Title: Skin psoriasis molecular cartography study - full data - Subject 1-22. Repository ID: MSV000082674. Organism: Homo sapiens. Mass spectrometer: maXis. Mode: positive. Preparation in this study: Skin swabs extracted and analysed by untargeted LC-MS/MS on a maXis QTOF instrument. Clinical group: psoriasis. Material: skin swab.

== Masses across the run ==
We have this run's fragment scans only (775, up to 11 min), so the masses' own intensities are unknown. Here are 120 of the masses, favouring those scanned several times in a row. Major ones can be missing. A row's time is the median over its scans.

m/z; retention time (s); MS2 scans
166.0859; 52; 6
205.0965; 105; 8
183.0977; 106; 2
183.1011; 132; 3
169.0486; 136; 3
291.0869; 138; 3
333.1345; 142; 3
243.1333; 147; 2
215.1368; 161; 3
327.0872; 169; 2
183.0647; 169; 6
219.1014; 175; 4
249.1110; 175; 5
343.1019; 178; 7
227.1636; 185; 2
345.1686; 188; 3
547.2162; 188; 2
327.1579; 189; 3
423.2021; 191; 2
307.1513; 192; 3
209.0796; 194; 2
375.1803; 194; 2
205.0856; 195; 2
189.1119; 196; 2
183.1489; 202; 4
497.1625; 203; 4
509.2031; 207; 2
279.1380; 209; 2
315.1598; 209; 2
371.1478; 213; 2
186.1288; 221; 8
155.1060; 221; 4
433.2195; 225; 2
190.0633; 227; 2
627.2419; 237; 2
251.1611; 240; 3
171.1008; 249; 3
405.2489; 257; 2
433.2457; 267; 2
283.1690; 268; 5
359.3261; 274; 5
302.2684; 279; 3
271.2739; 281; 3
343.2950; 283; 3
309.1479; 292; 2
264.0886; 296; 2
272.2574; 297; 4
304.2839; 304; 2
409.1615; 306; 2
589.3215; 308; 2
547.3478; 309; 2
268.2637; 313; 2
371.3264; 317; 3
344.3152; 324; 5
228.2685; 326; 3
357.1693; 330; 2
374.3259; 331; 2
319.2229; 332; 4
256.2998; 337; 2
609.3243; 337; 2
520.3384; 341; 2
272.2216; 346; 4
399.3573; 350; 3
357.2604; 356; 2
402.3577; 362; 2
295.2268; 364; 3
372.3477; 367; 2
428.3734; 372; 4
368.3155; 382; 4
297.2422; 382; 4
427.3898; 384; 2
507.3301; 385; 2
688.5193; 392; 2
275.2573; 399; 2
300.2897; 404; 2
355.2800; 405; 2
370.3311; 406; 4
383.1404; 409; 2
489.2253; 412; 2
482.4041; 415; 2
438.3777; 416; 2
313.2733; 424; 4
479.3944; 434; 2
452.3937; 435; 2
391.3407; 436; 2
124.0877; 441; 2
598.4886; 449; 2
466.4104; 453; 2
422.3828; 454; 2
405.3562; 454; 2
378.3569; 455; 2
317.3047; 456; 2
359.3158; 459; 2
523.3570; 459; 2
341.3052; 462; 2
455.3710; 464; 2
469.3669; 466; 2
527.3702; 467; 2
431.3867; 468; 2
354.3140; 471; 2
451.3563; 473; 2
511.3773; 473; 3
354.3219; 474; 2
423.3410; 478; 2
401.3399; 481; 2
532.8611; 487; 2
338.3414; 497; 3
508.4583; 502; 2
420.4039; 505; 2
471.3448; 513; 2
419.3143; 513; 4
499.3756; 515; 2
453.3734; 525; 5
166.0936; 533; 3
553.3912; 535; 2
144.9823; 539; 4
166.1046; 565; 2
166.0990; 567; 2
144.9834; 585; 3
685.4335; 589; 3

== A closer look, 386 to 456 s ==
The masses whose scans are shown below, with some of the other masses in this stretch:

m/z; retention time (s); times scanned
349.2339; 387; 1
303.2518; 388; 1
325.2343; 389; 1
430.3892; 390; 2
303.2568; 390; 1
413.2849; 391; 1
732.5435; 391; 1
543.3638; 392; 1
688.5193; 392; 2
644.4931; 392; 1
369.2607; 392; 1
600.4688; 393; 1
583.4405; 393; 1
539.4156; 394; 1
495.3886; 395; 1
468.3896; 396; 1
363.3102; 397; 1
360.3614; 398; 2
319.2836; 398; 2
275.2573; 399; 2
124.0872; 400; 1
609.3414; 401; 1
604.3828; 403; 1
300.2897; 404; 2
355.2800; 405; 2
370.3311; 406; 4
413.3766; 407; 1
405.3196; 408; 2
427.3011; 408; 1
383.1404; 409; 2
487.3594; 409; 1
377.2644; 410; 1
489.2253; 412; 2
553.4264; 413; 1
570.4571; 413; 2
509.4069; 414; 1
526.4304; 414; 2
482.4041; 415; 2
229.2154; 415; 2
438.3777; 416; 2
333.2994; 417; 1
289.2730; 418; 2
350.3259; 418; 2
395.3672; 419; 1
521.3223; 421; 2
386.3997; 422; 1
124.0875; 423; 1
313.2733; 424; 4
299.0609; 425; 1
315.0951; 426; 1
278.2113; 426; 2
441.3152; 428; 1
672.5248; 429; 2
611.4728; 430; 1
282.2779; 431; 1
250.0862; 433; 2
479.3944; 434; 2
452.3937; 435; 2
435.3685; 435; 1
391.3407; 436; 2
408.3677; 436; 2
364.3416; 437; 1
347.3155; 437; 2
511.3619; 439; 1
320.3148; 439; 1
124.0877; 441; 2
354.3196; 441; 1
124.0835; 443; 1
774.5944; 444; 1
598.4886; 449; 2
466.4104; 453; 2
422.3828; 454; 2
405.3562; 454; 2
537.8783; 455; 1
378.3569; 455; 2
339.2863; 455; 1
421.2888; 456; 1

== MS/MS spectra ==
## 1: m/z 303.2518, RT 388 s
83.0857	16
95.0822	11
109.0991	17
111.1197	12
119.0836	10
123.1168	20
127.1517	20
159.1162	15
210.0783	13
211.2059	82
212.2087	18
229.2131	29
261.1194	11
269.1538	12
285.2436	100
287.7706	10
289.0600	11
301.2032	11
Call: Probably MG 14:0, C17H34O4, as [M+H]+.

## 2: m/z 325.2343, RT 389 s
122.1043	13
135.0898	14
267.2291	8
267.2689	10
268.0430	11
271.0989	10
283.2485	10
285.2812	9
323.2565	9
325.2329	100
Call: Comes out with scan 1, and the two masses fit one molecule, C17H34O4, as [M+H]+ there and [M+Na]+ here. That would make the ion C17H34NaO4+.

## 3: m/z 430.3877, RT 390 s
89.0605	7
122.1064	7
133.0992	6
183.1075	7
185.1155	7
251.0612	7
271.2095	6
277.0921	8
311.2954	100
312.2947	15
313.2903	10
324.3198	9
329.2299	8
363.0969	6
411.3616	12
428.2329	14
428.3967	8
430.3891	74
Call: Tentative composition C25H52NO4+.

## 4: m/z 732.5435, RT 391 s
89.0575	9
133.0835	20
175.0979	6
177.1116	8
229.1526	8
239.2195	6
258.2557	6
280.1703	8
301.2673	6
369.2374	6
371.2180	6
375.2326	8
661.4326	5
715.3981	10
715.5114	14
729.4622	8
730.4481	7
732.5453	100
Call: Tentative composition C36H78NO13+.

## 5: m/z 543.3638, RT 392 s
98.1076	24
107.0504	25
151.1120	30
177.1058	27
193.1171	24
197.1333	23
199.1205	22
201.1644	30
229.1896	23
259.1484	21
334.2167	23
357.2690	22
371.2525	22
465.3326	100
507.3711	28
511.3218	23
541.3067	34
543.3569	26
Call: Tentative composition C33H51O6+. This scan alone may not settle the call.

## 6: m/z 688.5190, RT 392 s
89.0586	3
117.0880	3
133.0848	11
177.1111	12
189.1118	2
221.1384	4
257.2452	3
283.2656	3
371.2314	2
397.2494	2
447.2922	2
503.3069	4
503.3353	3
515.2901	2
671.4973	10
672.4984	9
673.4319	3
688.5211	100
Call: Tentative composition C34H74NO12+.

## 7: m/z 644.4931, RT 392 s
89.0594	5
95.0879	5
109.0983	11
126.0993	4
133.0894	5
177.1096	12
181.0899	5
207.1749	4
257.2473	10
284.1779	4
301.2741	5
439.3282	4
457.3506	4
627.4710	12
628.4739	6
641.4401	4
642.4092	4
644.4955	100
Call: Tentative composition C32H70NO11+.

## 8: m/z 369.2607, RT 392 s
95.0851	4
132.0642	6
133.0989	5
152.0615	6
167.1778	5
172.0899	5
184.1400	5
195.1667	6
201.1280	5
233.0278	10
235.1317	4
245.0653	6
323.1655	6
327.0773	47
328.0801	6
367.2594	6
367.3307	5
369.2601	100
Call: Tentative composition C19H38NaO5+. This ion alone may not settle the call.

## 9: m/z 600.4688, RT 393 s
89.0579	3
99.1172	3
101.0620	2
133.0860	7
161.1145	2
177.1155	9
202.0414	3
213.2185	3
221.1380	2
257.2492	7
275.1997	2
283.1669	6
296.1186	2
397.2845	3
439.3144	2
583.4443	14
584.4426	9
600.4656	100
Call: Ion formula C30H66NO10+; adduct and structure open.

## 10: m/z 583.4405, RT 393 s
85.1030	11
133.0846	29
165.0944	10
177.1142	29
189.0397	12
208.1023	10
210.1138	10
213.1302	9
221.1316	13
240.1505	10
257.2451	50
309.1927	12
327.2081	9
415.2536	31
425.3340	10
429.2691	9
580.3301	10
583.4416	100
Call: Ion formula C30H63O10+; adduct and structure open. This scan alone may not settle the call.

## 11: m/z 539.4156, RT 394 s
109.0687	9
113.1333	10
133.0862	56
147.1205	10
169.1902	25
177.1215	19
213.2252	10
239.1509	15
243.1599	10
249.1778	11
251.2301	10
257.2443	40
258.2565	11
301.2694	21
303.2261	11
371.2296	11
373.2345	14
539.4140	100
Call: Tentative composition C28H59O9+.

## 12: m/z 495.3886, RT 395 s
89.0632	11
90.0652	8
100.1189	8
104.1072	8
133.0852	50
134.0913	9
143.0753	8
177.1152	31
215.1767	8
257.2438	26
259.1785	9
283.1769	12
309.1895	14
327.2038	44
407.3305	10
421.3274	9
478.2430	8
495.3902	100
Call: Tentative composition C26H55O8+.

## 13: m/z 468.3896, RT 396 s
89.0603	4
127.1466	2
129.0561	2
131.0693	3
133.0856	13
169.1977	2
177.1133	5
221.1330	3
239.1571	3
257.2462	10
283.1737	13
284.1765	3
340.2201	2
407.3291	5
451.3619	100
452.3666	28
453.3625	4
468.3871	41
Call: [M+NH4]+ of C24H50O7; a weak lead is Hexaethylene glycol monododecyl ether, CCCCCCCCCCCCOCCOCCOCCOCCOCCOCCO or something close to it. Likely class: Organooxygen compounds.

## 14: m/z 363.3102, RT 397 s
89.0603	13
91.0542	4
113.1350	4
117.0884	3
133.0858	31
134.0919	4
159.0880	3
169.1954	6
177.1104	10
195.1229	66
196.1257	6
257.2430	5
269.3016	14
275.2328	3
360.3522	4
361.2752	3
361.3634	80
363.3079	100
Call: Ion formula C20H43O5+; adduct and structure open. This scan alone may not settle the call.

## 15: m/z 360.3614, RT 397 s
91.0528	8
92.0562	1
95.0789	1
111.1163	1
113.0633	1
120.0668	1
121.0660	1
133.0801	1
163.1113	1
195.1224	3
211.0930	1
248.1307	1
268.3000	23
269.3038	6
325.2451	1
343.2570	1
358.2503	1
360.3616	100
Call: Ion formula C25H46N+; adduct and structure open. Likely class: Benzene and substituted derivatives. This scan alone may not settle the call.

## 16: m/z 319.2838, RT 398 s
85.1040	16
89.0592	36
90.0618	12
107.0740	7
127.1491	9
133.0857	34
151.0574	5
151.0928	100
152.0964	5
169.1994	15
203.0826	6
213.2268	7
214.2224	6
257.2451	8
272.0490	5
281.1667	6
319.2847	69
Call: Ion formula C18H39O4+; adduct and structure open. This scan alone may not settle the call.

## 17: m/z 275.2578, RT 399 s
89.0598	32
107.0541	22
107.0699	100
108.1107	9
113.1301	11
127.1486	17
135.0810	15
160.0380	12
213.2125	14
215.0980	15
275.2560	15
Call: C16H35O3+; most likely C16H34O3 as [M+H]+. No structure assigned.
Ranked candidates for C16H34O3 [M+H]+: 2-(2-dodecoxyethoxy)ethanol, CCCCCCCCCCCCOCCOCCO, p=0.51; other, p=0.49

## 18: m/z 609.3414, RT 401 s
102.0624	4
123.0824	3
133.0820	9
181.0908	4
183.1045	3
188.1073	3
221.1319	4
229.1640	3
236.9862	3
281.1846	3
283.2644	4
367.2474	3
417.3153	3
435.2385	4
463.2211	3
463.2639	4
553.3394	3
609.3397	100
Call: Tentative composition C34H50NaO8+. This ion alone may not settle the call.

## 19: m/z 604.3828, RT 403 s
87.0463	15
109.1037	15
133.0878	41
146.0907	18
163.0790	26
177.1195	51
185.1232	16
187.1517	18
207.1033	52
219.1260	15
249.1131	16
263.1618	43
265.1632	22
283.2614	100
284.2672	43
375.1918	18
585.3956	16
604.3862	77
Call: Tentative composition C34H54NO8+. This scan alone may not settle the call.

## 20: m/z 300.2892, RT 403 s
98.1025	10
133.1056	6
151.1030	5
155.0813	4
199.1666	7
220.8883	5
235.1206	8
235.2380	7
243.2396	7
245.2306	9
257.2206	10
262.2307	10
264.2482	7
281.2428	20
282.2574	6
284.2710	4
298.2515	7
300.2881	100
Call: Tentative composition C18H38NO2+.

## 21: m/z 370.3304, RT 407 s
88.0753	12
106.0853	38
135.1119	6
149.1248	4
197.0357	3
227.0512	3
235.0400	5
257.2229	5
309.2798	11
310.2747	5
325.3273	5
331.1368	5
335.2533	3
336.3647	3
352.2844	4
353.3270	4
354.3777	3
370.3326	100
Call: Ion formula C22H44NO3+; adduct and structure open.

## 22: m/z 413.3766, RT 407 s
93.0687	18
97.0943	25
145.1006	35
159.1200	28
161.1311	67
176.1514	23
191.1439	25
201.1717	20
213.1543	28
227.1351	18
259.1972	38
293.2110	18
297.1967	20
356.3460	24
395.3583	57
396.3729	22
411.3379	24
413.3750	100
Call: Tentative composition C29H49O+. Much of the strong signal is not assigned to this ion.

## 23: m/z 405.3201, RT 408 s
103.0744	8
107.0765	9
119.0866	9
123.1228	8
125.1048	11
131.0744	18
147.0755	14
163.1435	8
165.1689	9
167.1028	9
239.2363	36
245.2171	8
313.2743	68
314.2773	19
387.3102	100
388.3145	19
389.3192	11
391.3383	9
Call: C22H45O6+; most likely C22H44O6 as [M+H]+. No structure assigned. Likely class: Glycerolipids. This scan alone may not settle the call.

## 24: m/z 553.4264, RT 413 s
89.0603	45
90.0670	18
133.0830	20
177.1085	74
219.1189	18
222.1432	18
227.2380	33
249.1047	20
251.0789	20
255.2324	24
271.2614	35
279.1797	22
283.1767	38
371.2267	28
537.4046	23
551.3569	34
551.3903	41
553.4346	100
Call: Tentative composition C29H61O9+. This scan alone may not settle the call.

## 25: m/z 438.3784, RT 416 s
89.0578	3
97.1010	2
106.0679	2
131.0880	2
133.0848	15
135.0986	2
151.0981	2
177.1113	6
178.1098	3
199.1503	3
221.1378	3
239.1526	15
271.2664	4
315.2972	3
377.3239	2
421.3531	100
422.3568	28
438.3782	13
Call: C23H52NO6+; most likely C23H48O6 as [M+NH4]+. No structure assigned. Likely class: Organooxygen compounds.
Ranked candidates for C23H48O6 [M+NH4]+: 2-[2-[2-[2-(2-tridecoxyethoxy)ethoxy]ethoxy]ethoxy]ethanol, CCCCCCCCCCCCCOCCOCCOCCOCCOCCO, p=0.37; CCCCCCCCCCC(C)COCCOCCOCCOCCOCCO (in silico), p=0.03; other, p=0.60

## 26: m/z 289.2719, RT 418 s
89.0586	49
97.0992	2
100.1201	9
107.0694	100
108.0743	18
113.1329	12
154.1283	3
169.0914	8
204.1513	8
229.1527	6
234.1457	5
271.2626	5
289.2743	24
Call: C17H37O3+; most likely C17H36O3 as [M+H]+. No structure assigned.
Ranked candidates for C17H36O3 [M+H]+: 2-(2-tridecoxyethoxy)ethanol, CCCCCCCCCCCCCOCCOCCO, p=0.39; 2-[2-(11-methyldodecoxy)ethoxy]ethanol, CC(C)CCCCCCCCCCOCCOCCO, p=0.04; other, p=0.57

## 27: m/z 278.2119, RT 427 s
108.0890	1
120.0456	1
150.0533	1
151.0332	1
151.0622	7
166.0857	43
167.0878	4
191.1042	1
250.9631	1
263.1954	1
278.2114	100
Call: C17H27NO2, seen as [M+H]+; assigned to 2-Ethylhexyl 4-(dimethylamino)benzoate, CCCCC(CC)COC(=O)c1ccc(N(C)C)cc1. Likely class: Benzene and substituted derivatives.
Ranked candidates for C17H27NO2 [M+H]+: 2-Ethylhexyl 4-(dimethylamino)benzoate, CCCCC(CC)COC(=O)c1ccc(N(C)C)cc1, p=0.96; other, p=0.04

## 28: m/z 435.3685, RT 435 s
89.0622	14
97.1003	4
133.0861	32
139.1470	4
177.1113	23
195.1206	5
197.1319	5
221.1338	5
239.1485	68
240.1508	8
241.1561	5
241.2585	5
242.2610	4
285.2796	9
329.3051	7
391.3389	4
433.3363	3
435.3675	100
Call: Ion formula C24H51O6+; adduct and structure open. Likely class: Organooxygen compounds.

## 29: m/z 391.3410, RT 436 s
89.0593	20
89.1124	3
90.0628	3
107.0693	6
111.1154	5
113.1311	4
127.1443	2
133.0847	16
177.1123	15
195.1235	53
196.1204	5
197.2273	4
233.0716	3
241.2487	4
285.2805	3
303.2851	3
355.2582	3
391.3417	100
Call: C22H47O5+; most likely C22H46O5 as [M+H]+. No structure assigned. Likely class: Organooxygen compounds.
Ranked candidates for C22H46O5 [M+H]+: 2-[2-[2-(2-tetradecoxyethoxy)ethoxy]ethoxy]ethanol, CCCCCCCCCCCCCCOCCOCCOCCOCCO, p=0.48; other, p=0.52

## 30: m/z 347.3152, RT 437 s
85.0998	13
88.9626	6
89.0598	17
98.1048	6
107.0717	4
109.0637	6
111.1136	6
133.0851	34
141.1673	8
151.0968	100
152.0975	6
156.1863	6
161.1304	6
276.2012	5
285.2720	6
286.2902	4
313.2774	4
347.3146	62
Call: [M+H]+ of C20H42O4; a weak lead is 2-[2-(2-tetradecoxyethoxy)ethoxy]ethanol, CCCCCCCCCCCCCCOCCOCCOCCO or something close to it. This scan alone may not settle the call.

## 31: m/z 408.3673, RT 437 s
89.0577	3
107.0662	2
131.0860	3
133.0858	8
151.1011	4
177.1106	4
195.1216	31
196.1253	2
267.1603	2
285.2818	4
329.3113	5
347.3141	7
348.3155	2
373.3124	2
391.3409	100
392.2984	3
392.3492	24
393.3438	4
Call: Appears at about the same time as scan 29, and the two masses fit one molecule, C22H46O5, as [M+H]+ there and [M+NH4]+ here. [M+NH4]+ of C22H46O5; a weak lead is 2-[2-[2-(2-tetradecoxyethoxy)ethoxy]ethoxy]ethanol, CCCCCCCCCCCCCCOCCOCCOCCOCCO or something close to it. Likely class: Organooxygen compounds.

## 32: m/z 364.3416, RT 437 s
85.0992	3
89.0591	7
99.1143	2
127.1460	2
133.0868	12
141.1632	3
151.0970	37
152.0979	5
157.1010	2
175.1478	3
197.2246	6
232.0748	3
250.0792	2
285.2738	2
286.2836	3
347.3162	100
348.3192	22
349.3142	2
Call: Appears at about the same time as scan 30, and the two masses fit one molecule, C20H42O4, as [M+H]+ there and [M+NH4]+ here. The ion is then C20H46NO4+.
Ranked candidates for C20H42O4 [M+NH4]+: 2-[2-(2-tetradecoxyethoxy)ethoxy]ethanol, CCCCCCCCCCCCCCOCCOCCOCCO, p=0.47; other, p=0.53

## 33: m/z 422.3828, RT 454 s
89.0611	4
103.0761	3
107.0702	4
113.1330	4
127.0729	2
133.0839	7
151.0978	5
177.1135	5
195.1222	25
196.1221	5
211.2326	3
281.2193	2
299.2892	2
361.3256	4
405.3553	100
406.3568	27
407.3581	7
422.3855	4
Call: C23H52NO5+; most likely C23H48O5 as [M+NH4]+. No structure assigned. Likely class: Organooxygen compounds.
Ranked candidates for C23H48O5 [M+NH4]+: 2-[2-[2-(2-pentadecoxyethoxy)ethoxy]ethoxy]ethanol, CCCCCCCCCCCCCCCOCCOCCOCCOCCO, p=0.46; CC(C)CCCC(C)CCCC(C)CCOCCOCCOCCOCCO, p=0.03; other, p=0.51

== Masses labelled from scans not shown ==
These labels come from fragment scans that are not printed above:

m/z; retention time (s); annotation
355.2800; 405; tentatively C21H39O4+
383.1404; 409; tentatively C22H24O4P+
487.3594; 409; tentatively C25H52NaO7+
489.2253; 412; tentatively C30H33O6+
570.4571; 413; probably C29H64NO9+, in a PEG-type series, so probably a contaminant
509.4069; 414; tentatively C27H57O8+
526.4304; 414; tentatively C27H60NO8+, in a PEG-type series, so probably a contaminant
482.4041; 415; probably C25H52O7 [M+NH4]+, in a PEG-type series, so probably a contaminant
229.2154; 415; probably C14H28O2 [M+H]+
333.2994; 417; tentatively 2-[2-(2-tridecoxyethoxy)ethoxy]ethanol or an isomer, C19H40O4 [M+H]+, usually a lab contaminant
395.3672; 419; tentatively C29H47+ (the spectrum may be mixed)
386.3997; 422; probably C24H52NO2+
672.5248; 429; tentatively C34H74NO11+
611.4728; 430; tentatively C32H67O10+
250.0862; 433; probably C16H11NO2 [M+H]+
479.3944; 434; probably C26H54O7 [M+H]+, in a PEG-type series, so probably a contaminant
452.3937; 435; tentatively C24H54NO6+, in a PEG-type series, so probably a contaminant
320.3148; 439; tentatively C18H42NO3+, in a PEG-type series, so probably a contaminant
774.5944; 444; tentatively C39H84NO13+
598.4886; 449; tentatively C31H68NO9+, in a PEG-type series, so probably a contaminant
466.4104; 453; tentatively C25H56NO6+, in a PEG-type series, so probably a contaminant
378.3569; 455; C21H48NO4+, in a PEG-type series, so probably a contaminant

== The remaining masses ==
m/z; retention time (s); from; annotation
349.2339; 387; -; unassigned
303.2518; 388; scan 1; likely MG 14:0, C17H34O4 [M+H]+
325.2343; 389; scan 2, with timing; probably [M+Na]+ of the molecule that gives 303.2518 (likely MG 14:0)
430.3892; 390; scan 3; tentatively C25H52NO4+
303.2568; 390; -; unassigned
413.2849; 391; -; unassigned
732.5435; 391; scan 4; tentatively C36H78NO13+
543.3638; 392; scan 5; tentatively C33H51O6+
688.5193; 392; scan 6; tentatively C34H74NO12+
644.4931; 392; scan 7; tentatively C32H70NO11+
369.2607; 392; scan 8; tentatively C19H38NaO5+
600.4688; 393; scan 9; probably C30H66NO10+
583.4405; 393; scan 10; probably C30H63O10+
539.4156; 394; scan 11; tentatively C28H59O9+
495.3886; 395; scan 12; tentatively C26H55O8+
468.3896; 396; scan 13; tentatively Hexaethylene glycol monododecyl ether or an isomer, C24H50O7 [M+NH4]+, usually a lab contaminant
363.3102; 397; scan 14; probably C20H43O5+
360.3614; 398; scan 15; probably C25H46N+
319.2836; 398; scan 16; probably C18H39O4+
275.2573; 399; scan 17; probably C16H34O3 [M+H]+
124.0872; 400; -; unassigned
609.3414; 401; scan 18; tentatively C34H50NaO8+
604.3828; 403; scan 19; tentatively C34H54NO8+
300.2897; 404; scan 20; tentatively C18H38NO2+
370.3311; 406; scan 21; C22H44NO3+
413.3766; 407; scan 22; tentatively C29H49O+ (the spectrum may be mixed)
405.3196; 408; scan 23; probably C22H44O6 [M+H]+
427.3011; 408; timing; probably [M+Na]+ of the molecule that gives 405.3196 (C22H44O6)
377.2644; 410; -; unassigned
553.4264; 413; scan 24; tentatively C29H61O9+
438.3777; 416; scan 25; probably C23H48O6 [M+NH4]+, in a PEG-type series, so probably a contaminant
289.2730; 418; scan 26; probably C17H36O3 [M+H]+
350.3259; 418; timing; probably [M+NH4]+ of the molecule that gives 333.2994 (tentatively 2-[2-(2-tridecoxyethoxy)ethoxy]ethanol or an isomer), usually a lab contaminant
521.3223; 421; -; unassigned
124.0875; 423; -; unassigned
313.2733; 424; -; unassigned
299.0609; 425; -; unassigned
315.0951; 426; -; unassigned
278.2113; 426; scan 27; 2-Ethylhexyl 4-(dimethylamino)benzoate, C17H27NO2 [M+H]+
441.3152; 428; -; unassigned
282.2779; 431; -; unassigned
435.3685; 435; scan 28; C24H51O6+, in a PEG-type series, so probably a contaminant
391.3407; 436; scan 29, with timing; probably [M+H]+ of the molecule that gives 408.3677 (C22H46O5), usually a lab contaminant
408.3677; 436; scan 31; tentatively 2-[2-[2-(2-tetradecoxyethoxy)ethoxy]ethoxy]ethanol or an isomer, C22H46O5 [M+NH4]+, usually a lab contaminant
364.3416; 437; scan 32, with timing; probably [M+NH4]+ of the molecule that gives 347.3155 (tentatively 2-[2-(2-tetradecoxyethoxy)ethoxy]ethanol or an isomer), usually a lab contaminant
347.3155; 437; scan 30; tentatively 2-[2-(2-tetradecoxyethoxy)ethoxy]ethanol or an isomer, C20H42O4 [M+H]+, usually a lab contaminant
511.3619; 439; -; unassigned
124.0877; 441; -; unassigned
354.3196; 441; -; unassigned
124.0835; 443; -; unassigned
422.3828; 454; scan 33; probably C23H48O5 [M+NH4]+, in a PEG-type series, so probably a contaminant
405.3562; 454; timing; probably [M+H]+ of the molecule that gives 422.3828 (C23H48O5), in a PEG-type series, so probably a contaminant
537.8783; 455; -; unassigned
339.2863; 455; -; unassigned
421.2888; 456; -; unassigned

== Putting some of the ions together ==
- At 388 s, 2 masses probably come from one molecule, likely MG 14:0 (C17H34O4): 303.2518 [M+H]+ and 325.2343 [M+Na]+.
- At 408 s, 2 masses probably come from one molecule, C22H44O6: 405.3196 [M+H]+ and 427.3011 [M+Na]+.
- At 417 s, 2 masses probably come from one molecule, tentatively 2-[2-(2-tridecoxyethoxy)ethoxy]ethanol or an isomer (C19H40O4), usually a lab contaminant: 333.2994 [M+H]+ and 350.3259 [M+NH4]+.
- At 436 s, 2 masses probably come from one molecule, tentatively 2-[2-[2-(2-tetradecoxyethoxy)ethoxy]ethoxy]ethanol or an isomer (C22H46O5), usually a lab contaminant: 408.3677 [M+NH4]+ and 391.3407 [M+H]+.
- At 437 s, 2 masses probably come from one molecule, tentatively 2-[2-(2-tetradecoxyethoxy)ethoxy]ethanol or an isomer (C20H42O4), usually a lab contaminant: 347.3155 [M+H]+ and 364.3416 [M+NH4]+.
- At 454 s, 2 masses probably come from one molecule, C23H48O5, in a PEG-type series, so probably a contaminant: 422.3828 [M+NH4]+ and 405.3562 [M+H]+.